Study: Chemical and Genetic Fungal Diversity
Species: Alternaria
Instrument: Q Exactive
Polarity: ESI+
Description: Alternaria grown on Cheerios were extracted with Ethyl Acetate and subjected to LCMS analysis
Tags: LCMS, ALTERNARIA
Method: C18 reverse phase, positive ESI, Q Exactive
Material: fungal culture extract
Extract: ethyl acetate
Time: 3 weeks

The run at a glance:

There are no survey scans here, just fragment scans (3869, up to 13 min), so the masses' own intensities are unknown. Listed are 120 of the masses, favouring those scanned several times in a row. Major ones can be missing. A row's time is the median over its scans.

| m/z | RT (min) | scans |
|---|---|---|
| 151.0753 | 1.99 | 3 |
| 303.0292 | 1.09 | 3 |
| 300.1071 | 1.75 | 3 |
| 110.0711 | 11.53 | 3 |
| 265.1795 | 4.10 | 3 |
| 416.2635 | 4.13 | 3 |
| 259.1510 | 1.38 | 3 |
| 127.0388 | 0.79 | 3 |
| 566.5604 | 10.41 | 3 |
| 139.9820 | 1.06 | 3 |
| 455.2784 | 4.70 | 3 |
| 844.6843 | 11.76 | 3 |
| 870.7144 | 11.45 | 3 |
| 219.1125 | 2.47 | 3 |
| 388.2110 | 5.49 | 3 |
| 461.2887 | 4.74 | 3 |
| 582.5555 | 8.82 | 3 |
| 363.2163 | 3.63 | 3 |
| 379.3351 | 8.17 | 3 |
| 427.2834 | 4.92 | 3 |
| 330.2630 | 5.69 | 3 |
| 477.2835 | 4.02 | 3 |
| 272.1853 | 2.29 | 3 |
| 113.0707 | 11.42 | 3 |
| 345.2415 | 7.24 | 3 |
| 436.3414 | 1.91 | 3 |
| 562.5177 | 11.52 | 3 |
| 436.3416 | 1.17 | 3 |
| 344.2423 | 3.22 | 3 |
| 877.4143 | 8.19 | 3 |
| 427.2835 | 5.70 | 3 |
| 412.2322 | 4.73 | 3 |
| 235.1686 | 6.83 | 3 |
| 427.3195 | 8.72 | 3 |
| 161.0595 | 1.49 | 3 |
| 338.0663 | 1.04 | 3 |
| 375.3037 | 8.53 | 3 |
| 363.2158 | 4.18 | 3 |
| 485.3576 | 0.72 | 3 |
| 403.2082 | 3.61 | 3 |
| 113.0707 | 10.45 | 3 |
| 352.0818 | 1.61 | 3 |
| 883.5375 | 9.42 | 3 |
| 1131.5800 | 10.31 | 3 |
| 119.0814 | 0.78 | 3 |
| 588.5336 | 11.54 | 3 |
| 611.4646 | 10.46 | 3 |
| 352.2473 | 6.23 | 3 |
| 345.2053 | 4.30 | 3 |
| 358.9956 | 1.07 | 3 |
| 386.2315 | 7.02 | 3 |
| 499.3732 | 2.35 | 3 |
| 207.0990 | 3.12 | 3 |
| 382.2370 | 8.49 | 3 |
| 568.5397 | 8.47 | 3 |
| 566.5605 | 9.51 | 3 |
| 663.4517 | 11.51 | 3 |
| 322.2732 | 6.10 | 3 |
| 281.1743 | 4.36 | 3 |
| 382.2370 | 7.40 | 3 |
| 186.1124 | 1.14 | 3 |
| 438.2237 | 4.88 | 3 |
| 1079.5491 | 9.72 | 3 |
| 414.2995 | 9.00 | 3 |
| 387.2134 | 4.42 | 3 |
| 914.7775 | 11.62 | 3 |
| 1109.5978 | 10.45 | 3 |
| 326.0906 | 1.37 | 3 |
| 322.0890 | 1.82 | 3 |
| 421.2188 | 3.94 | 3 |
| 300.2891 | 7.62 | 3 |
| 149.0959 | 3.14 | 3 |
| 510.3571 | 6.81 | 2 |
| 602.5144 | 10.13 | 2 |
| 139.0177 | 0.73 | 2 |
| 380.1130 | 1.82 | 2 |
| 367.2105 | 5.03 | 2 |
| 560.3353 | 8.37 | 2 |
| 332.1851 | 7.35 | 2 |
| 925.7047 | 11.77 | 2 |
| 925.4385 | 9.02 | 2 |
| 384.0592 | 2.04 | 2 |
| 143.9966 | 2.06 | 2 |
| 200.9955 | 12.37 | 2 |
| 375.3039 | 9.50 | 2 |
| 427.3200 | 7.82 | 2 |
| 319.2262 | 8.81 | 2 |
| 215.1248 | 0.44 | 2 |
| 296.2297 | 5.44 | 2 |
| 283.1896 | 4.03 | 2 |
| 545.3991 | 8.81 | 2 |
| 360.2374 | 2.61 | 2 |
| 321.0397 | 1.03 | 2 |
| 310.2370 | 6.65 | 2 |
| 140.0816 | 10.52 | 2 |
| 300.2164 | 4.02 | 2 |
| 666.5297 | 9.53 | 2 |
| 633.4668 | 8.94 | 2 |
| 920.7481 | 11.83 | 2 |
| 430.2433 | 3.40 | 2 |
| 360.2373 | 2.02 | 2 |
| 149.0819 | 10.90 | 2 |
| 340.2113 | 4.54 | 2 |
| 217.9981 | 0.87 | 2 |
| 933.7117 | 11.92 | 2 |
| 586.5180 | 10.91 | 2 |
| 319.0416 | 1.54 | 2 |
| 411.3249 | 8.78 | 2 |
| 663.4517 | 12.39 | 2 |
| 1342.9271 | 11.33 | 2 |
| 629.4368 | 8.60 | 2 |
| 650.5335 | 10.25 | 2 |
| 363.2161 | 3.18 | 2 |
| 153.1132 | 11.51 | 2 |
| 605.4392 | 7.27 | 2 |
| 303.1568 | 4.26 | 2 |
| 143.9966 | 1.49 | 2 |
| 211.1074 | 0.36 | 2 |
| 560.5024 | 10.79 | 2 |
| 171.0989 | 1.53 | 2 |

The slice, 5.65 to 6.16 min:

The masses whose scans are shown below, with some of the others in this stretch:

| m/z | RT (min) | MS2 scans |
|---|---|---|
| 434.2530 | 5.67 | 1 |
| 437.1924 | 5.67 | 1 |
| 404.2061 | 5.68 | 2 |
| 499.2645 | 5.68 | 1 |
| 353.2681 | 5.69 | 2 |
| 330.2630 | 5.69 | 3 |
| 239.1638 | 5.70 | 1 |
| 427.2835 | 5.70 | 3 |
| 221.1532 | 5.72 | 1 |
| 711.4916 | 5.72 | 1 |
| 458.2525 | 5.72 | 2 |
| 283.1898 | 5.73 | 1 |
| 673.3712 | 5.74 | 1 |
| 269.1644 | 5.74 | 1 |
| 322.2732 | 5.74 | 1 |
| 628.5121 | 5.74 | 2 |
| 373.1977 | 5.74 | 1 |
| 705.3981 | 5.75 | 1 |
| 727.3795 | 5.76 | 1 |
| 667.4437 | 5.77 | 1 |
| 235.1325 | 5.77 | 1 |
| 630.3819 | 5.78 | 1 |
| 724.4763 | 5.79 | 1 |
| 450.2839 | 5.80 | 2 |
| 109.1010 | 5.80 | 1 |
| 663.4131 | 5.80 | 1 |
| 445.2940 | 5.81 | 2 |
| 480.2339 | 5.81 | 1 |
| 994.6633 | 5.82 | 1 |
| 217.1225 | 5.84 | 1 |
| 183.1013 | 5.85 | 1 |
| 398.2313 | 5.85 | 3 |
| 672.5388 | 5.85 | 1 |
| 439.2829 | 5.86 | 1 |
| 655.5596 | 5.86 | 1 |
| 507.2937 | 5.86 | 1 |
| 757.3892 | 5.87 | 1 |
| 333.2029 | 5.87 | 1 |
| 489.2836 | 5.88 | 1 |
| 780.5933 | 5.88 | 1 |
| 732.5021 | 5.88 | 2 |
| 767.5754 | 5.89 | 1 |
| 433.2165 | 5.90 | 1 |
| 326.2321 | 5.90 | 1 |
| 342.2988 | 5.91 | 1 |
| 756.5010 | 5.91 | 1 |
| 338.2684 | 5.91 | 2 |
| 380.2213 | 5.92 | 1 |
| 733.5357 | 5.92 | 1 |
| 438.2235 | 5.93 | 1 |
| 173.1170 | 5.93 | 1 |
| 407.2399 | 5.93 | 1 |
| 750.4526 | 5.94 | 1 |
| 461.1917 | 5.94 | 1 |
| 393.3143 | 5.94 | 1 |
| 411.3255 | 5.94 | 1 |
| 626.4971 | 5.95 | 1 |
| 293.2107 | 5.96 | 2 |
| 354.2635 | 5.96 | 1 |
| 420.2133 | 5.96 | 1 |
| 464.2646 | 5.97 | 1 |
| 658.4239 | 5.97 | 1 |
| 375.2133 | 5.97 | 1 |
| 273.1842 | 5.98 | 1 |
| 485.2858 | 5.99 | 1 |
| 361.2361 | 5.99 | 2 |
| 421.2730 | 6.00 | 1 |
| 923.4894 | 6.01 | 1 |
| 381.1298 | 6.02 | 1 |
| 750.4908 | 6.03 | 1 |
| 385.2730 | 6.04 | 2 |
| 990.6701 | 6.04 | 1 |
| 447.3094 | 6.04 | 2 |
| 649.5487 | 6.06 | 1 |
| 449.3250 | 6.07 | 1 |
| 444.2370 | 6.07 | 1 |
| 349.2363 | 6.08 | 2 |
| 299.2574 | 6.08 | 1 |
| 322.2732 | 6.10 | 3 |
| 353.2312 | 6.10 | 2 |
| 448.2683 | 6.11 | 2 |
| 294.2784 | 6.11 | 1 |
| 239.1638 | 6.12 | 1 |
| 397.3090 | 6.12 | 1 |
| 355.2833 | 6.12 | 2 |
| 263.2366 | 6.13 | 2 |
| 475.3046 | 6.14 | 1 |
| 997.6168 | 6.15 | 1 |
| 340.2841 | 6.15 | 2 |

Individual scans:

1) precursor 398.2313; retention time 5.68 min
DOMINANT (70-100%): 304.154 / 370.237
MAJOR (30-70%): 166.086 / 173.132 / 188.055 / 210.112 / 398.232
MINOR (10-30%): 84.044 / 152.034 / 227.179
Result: Ion formula C24H32NO4+; adduct and structure open.
Peak assignments:
- 398.232: precursor
- 370.237: C23H32NO3+
- 304.154: C17H22NO4+
- 227.179: C17H23+
- 210.112: C11H16NO3+
- 173.132: C13H17+
- 166.086: C9H12NO2+
- 152.034: C7H6NO3+
- 84.044: C4H6NO+

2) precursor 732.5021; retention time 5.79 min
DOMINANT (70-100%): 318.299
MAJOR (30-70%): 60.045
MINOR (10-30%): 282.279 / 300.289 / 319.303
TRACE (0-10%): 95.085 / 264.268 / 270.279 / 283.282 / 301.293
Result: Formula candidates: C42H70NO9+ 0.55. Top candidate: [M+H]+ of C42H69NO9. Assuming C42H70NO9+: assigned ions: 318.299 C18H40NO3+, 300.289 C18H38NO2+, 282.279 C18H36NO+, 60.045 C2H6NO+.

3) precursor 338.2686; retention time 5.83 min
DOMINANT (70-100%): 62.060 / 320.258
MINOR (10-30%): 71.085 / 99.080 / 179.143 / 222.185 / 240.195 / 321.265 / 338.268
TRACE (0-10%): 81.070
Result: Likely the lipid NAE 18:3;O (C20H35NO3, [M+H]+).
Peak assignments:
- 338.268: precursor
- 321.265: C20H35NO2+•
- 320.258: C20H34NO2+
- 240.195: C14H26NO2+
- 222.185: C14H24NO+
- 179.143: C12H19O+
- 99.080: C6H11O+
- 81.070: C6H9+
- 71.085: C5H11+
- 62.060: C2H8NO+

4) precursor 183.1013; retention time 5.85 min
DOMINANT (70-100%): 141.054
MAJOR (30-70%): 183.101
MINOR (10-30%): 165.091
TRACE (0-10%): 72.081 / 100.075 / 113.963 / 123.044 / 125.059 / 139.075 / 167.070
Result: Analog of 2-Methyl-5-(prop-1-en-2-yl)cyclohex-3-enone (C=C(C)C1C=CC(C)C(=O)C1); mass difference +31.9898, +O2. Formula C10H14O3, [M+H]+. The scaffold is a hypothesis.
Peak assignments:
- 183.101: precursor
- 165.091: C10H13O2+
- 141.054: C7H9O3+
- 139.075: C8H11O2+
- 125.059: C7H9O2+
- 123.044: C7H7O2+

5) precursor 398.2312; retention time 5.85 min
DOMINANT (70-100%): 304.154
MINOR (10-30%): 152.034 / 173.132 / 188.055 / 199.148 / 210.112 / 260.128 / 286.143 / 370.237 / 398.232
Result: Ion formula C24H32NO4+; adduct and structure open.
Peak assignments:
- 398.232: precursor
- 370.237: C23H32NO3+
- 304.154: C17H22NO4+
- 286.143: C17H20NO3+
- 260.128: C15H18NO3+
- 210.112: C11H16NO3+
- 199.148: C15H19+
- 173.132: C13H17+
- 152.034: C7H6NO3+

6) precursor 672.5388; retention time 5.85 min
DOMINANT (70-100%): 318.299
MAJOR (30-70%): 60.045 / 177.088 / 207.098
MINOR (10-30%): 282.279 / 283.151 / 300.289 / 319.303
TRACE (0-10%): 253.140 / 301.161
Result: Tentative composition C38H74NO8+.
Peak assignments:
- 318.299: C18H40NO3+
- 300.289: C18H38NO2+
- 282.279: C18H36NO+
- 60.045: C2H6NO+

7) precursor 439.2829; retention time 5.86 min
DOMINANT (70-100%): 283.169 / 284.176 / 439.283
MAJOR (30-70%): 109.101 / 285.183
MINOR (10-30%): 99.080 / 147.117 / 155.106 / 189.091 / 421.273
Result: Ion formula C28H39O4+; adduct and structure open.
Peak assignments:
- 439.283: precursor
- 421.273: C28H37O3+
- 284.176: C19H24O2+•
- 283.169: C19H23O2+
- 189.091: C12H13O2+
- 155.106: C9H15O2+
- 147.117: C11H15+
- 109.101: C8H13+
- 99.080: C6H11O+

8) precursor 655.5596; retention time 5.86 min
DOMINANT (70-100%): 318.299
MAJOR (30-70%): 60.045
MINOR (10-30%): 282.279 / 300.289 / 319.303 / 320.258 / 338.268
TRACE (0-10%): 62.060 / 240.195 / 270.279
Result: Tentative composition C38H75N2O6+.
Peak assignments:
- 338.268: C20H36NO3+
- 320.258: C20H34NO2+
- 318.299: C18H40NO3+
- 300.289: C18H38NO2+
- 282.279: C18H36NO+
- 60.045: C2H6NO+

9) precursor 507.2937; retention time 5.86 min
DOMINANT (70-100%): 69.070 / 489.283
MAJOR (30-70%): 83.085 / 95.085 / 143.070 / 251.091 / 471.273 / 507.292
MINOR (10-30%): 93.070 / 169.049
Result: Tentative composition C28H43O8+.
Peak assignments:
- 507.292: precursor
- 489.283: C28H41O7+
- 471.273: C28H39O6+
- 251.091: C13H15O5+
- 169.049: C8H9O4+
- 143.070: C7H11O3+
- 95.085: C7H11+
- 93.070: C7H9+
- 83.085: C6H11+
- 69.070: C5H9+

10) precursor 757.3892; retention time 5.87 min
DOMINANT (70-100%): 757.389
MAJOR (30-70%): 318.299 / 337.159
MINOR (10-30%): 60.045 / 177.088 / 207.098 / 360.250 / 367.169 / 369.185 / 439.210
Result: Small ions: 60.045 C2H6NO+.

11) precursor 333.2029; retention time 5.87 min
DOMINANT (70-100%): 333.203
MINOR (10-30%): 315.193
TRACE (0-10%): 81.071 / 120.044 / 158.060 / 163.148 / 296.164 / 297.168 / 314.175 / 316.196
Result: Likely formula C18H30O4 ([M+Na]+, ion C18H30NaO4+). This scan alone may not settle the call.
Peak assignments:
- 333.203: precursor
- 315.193: C18H28NaO3+

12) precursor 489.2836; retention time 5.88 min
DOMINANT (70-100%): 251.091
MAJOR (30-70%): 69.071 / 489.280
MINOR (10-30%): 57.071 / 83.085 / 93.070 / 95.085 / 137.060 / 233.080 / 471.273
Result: Precursor loses H2O to 471.273. Small ions: 137.060 C8H9O2+, 95.085 C7H11+, 93.070 C7H9+, 83.085 C6H11+.

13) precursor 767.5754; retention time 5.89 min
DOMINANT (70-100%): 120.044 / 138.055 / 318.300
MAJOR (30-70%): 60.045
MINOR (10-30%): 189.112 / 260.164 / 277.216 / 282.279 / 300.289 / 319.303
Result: Small ions: 138.055 C7H8NO2+, 60.045 C2H6NO+.

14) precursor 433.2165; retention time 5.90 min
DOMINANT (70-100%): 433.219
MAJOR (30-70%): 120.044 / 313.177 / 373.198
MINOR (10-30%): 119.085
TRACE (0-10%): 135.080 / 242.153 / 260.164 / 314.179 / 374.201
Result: Small ions: 135.080 C9H11O+, 119.085 C9H11+.

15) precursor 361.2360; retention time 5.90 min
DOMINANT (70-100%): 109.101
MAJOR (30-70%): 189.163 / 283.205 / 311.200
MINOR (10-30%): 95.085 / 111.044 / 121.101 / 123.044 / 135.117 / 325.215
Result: Ion formula C22H33O4+; adduct and structure open. Likely class: Prenol lipids.
Peak assignments:
- 325.215: C22H29O2+
- 311.200: C21H27O2+
- 283.205: C20H27O+
- 189.163: C14H21+
- 135.117: C10H15+
- 123.044: C7H7O2+
- 111.044: C6H7O2+
- 109.101: C8H13+
- 95.085: C7H11+

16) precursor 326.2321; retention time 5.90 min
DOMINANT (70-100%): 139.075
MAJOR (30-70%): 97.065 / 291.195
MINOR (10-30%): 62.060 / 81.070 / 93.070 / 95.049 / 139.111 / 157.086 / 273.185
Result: Ion formula C18H32NO4+; adduct and structure open.
Peak assignments:
- 291.195: C18H27O3+
- 273.185: C18H25O2+
- 157.086: C8H13O3+
- 139.111: C9H15O+
- 139.075: C8H11O2+
- 97.065: C6H9O+
- 95.049: C6H7O+
- 93.070: C7H9+
- 81.070: C6H9+

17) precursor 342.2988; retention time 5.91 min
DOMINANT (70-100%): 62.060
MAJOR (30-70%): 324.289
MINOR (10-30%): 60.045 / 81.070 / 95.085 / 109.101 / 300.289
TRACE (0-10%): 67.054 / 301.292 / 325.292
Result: Likely formula C20H39NO3 ([M+H]+, ion C20H40NO3+). Likely class: Organonitrogen compounds.
Peak assignments:
- 324.289: C20H38NO2+
- 300.289: C18H38NO2+
- 109.101: C8H13+
- 95.085: C7H11+
- 81.070: C6H9+
- 67.054: C5H7+
- 62.060: C2H8NO+
- 60.045: C2H6NO+

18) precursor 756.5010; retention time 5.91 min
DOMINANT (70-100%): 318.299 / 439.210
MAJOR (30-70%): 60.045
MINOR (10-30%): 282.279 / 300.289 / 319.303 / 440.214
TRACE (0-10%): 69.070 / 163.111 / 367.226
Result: Small ions: 69.070 C5H9+, 60.045 C2H6NO+.

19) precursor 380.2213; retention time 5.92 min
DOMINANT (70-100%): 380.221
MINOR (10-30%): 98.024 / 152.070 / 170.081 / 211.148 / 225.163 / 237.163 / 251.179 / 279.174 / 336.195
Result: Ion formula C24H30NO3+; adduct and structure open.
Peak assignments:
- 380.221: precursor
- 336.195: C22H26NO2+
- 279.174: C20H23O+
- 251.179: C19H23+
- 237.163: C18H21+
- 225.163: C17H21+
- 211.148: C16H19+
- 170.081: C8H12NO3+
- 152.070: C8H10NO2+
- 98.024: C4H4NO2+

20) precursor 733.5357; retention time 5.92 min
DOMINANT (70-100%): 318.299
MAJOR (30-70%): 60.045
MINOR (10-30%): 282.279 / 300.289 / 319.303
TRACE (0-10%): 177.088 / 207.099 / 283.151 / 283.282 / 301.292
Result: Small ions: 60.045 C2H6NO+.

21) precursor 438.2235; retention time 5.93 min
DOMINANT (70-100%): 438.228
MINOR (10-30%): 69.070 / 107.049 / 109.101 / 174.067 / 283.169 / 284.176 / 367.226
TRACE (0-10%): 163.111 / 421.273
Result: Small ions: 163.111 C11H15O+, 109.101 C8H13+, 107.049 C7H7O+, 69.070 C5H9+.

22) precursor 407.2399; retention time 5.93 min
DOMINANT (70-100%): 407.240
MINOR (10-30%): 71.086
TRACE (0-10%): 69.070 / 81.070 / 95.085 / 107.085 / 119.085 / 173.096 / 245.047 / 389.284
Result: Tentative composition C21H36NaO6+.
Peak assignments:
- 407.240: precursor
- 173.096: C12H13O+
- 119.085: C9H11+
- 107.085: C8H11+
- 95.085: C7H11+
- 81.070: C6H9+
- 71.086: C5H11+
- 69.070: C5H9+

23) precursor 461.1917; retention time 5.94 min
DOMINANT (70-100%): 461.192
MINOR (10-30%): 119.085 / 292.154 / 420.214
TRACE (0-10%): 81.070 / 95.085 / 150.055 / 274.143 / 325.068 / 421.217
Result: Tentative composition C26H30NaO6+. This scan alone may not settle the call.

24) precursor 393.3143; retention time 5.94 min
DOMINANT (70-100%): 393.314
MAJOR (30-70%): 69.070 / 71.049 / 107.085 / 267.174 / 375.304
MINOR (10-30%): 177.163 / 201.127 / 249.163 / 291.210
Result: Ion formula C28H41O+; adduct and structure open.
Peak assignments:
- 393.314: precursor
- 375.304: C28H39+
- 291.210: C22H27+
- 267.174: C19H23O+
- 249.163: C19H21+
- 201.127: C14H17O+
- 177.163: C13H21+
- 107.085: C8H11+
- 71.049: C4H7O+
- 69.070: C5H9+

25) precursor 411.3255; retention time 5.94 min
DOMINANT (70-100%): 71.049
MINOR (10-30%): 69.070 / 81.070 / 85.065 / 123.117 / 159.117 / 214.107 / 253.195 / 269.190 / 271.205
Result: Ion formula C28H43O2+; adduct and structure open. Likely class: Steroids and steroid derivatives.
Peak assignments:
- 271.205: C19H27O+
- 269.190: C19H25O+
- 253.195: C19H25+
- 159.117: C12H15+
- 123.117: C9H15+
- 85.065: C5H9O+
- 81.070: C6H9+
- 71.049: C4H7O+
- 69.070: C5H9+

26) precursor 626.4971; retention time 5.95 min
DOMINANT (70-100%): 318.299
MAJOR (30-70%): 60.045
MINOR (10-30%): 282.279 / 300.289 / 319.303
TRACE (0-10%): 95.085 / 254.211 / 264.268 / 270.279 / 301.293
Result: Tentative composition C36H68NO7+.
Peak assignments:
- 318.299: C18H40NO3+
- 300.289: C18H38NO2+
- 282.279: C18H36NO+

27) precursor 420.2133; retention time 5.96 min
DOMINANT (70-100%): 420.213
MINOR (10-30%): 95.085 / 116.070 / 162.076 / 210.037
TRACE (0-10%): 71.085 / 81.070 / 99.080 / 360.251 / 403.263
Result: Tentative composition C24H31NNaO4+. Possibly formed in the source.
Peak assignments:
- 420.213: precursor
- 162.076: C6H12NO4+
- 116.070: C5H10NO2+
- 99.080: C6H11O+
- 95.085: C7H11+
- 81.070: C6H9+
- 71.085: C5H11+

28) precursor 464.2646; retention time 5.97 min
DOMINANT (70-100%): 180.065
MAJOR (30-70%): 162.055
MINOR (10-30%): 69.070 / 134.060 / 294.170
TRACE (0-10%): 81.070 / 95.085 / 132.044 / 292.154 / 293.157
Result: Tentative composition C25H38NO7+. This scan alone may not settle the call.
Peak assignments:
- 294.170: C16H24NO4+
- 292.154: C16H22NO4+
- 180.065: C9H10NO3+
- 162.055: C9H8NO2+
- 134.060: C8H8NO+
- 132.044: C8H6NO+
- 95.085: C7H11+
- 81.070: C6H9+
- 69.070: C5H9+

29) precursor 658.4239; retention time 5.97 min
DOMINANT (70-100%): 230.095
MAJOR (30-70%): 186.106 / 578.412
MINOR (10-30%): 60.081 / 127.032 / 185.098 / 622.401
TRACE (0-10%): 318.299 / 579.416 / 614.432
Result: Small ions: 60.081 C3H10N+.

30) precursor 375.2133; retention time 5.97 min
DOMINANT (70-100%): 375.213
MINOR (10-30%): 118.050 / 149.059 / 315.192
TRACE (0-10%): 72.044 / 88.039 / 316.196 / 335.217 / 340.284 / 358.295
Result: Likely formula C20H32O5 ([M+Na]+, ion C20H32NaO5+). This scan alone may not settle the call.
Possible structures for C20H32O5 [M+Na]+ (probability):
- CC(=O)OC1CCC2C3C(O)CC4CC(O)OCC4(C)C3CCC12C: 15%
- CC(=O)OC1C(O)C2C(C)(C)CCCC2(C)C2C(=O)CC(C)OC12C: 6%
- none of these: 79%
Peak assignments:
- 375.213: precursor
- 315.192: C18H28NaO3+
- 149.059: C9H9O2+

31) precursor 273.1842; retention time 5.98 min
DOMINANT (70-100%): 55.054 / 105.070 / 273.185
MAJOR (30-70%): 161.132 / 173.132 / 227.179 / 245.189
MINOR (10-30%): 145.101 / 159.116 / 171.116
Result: Ion formula C18H25O2+; adduct and structure open.
Peak assignments:
- 273.185: precursor
- 245.189: C17H25O+
- 227.179: C17H23+
- 173.132: C13H17+
- 171.116: C13H15+
- 161.132: C12H17+
- 159.116: C12H15+
- 145.101: C11H13+
- 105.070: C8H9+
- 55.054: C4H7+

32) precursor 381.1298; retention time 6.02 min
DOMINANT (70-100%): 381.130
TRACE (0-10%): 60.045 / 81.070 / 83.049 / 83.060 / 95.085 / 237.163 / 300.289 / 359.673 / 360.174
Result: Tentative composition C20H22NaO6+.

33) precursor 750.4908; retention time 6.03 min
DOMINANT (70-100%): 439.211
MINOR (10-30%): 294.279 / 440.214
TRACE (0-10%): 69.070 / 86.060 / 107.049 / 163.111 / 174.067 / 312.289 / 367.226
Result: Small ions: 163.111 C11H15O+, 86.060 C4H8NO+, 69.070 C5H9+.

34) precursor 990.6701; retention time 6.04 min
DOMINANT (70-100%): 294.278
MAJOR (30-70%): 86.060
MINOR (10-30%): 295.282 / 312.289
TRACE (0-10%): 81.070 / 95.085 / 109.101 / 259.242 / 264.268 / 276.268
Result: Small ions: 109.101 C8H13+, 95.085 C7H11+, 86.060 C4H8NO+, 81.070 C6H9+.

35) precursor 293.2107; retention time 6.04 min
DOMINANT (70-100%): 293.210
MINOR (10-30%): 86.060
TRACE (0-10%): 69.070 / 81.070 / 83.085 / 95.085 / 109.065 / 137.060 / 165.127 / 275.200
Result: Ion formula C18H29O3+; adduct and structure open.
Peak assignments:
- 293.210: precursor
- 275.200: C18H27O2+
- 165.127: C11H17O+
- 137.060: C8H9O2+
- 109.065: C7H9O+
- 95.085: C7H11+
- 83.085: C6H11+
- 81.070: C6H9+
- 69.070: C5H9+

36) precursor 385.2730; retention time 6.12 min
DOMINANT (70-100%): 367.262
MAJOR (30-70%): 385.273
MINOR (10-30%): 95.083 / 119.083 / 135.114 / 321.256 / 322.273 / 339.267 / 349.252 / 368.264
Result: Ion formula C25H37O3+; adduct and structure open. This scan alone may not settle the call. Some main peaks are unassigned, so the spectrum may be mixed.

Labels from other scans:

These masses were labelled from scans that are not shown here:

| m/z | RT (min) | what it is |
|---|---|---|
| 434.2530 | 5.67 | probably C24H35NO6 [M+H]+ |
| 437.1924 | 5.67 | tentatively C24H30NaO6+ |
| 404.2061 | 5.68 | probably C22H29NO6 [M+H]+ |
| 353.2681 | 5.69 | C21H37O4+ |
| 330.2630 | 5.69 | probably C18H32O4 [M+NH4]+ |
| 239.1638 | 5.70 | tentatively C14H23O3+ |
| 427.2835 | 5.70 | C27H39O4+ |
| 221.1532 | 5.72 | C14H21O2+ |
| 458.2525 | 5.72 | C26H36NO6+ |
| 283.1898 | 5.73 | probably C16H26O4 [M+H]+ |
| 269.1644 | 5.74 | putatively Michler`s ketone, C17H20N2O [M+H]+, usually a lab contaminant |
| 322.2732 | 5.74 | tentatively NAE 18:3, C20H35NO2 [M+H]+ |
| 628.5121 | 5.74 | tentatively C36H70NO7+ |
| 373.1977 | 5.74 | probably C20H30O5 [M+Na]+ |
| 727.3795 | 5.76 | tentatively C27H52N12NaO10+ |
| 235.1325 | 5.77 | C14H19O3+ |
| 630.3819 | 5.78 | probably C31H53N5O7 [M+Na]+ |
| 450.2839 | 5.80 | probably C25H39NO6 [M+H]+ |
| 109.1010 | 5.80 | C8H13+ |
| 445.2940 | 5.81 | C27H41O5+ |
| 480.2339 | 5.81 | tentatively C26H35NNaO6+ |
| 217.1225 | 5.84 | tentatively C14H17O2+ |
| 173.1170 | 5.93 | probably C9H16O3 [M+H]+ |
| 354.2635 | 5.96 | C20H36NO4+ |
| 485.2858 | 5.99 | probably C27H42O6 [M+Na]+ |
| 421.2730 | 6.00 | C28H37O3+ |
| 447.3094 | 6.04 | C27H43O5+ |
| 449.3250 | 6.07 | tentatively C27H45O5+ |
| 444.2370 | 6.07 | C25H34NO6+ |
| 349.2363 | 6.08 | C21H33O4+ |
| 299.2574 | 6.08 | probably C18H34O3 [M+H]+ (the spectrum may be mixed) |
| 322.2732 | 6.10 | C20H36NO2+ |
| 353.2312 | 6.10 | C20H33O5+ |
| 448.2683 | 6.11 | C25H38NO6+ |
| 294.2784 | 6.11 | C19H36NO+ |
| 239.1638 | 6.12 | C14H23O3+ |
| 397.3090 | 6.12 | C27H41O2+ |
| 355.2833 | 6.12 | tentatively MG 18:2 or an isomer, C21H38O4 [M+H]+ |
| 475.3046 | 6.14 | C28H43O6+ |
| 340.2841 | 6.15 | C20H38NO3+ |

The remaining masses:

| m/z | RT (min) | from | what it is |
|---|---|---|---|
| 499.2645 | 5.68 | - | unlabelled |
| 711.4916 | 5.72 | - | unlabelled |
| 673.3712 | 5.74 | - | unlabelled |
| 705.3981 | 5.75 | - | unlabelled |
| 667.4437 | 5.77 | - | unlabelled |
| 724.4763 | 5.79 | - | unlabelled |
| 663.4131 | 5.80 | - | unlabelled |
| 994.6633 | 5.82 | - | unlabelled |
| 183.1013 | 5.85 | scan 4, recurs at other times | probably C10H14O3 [M+H]+ (perhaps background, or a peak's tail) |
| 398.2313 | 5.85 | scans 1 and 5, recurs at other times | C24H32NO4+ (perhaps background, or a peak's tail) |
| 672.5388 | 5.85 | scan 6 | tentatively C38H74NO8+ |
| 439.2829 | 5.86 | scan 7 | C28H39O4+ |
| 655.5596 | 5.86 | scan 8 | tentatively C38H75N2O6+ |
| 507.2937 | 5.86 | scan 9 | tentatively C28H43O8+ |
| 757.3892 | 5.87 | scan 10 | unlabelled |
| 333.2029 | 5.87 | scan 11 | probably C18H30O4 [M+Na]+ |
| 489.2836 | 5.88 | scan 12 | unlabelled |
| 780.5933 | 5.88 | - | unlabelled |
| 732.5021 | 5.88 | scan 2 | unlabelled |
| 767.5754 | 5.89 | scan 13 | unlabelled |
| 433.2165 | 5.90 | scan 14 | unlabelled |
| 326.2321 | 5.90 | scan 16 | C18H32NO4+ |
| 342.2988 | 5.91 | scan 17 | probably C20H39NO3 [M+H]+ |
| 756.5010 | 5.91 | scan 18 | unlabelled |
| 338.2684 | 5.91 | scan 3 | likely NAE 18:3;O, C20H35NO3 [M+H]+ |
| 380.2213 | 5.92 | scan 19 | C24H30NO3+ |
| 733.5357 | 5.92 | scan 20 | unlabelled |
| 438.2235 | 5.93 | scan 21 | unlabelled |
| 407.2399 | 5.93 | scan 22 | tentatively C21H36NaO6+ |
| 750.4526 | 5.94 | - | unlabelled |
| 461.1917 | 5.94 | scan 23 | tentatively C26H30NaO6+ |
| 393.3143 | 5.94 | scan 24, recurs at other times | C28H41O+ (perhaps background, or a peak's tail) |
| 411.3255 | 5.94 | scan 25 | C28H43O2+ |
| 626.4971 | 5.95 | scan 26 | tentatively C36H68NO7+ |
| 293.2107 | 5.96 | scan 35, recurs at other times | C18H29O3+ (perhaps background, or a peak's tail) |
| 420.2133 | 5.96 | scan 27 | tentatively C24H31NNaO4+ |
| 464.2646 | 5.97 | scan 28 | tentatively C25H38NO7+ |
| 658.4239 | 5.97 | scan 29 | unlabelled |
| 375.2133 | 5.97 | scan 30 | probably C20H32O5 [M+Na]+ |
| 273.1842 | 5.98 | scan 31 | C18H25O2+ |
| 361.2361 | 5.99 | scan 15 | C22H33O4+ |
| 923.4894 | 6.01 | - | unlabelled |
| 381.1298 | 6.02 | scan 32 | tentatively C20H22NaO6+ |
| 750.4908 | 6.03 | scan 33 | unlabelled |
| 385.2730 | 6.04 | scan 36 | probably C25H37O3+ (the spectrum may be mixed) |
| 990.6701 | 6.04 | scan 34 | unlabelled |
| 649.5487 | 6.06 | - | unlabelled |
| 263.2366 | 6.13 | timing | probably [M+H-2H2O]+ of the molecule that gives 299.2574 (C18H34O3) |
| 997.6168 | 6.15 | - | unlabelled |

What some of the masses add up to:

- At 6.08 min, 2 masses probably come from one molecule, C18H34O3: 299.2574 [M+H]+ and 263.2366 [M+H-2H2O]+.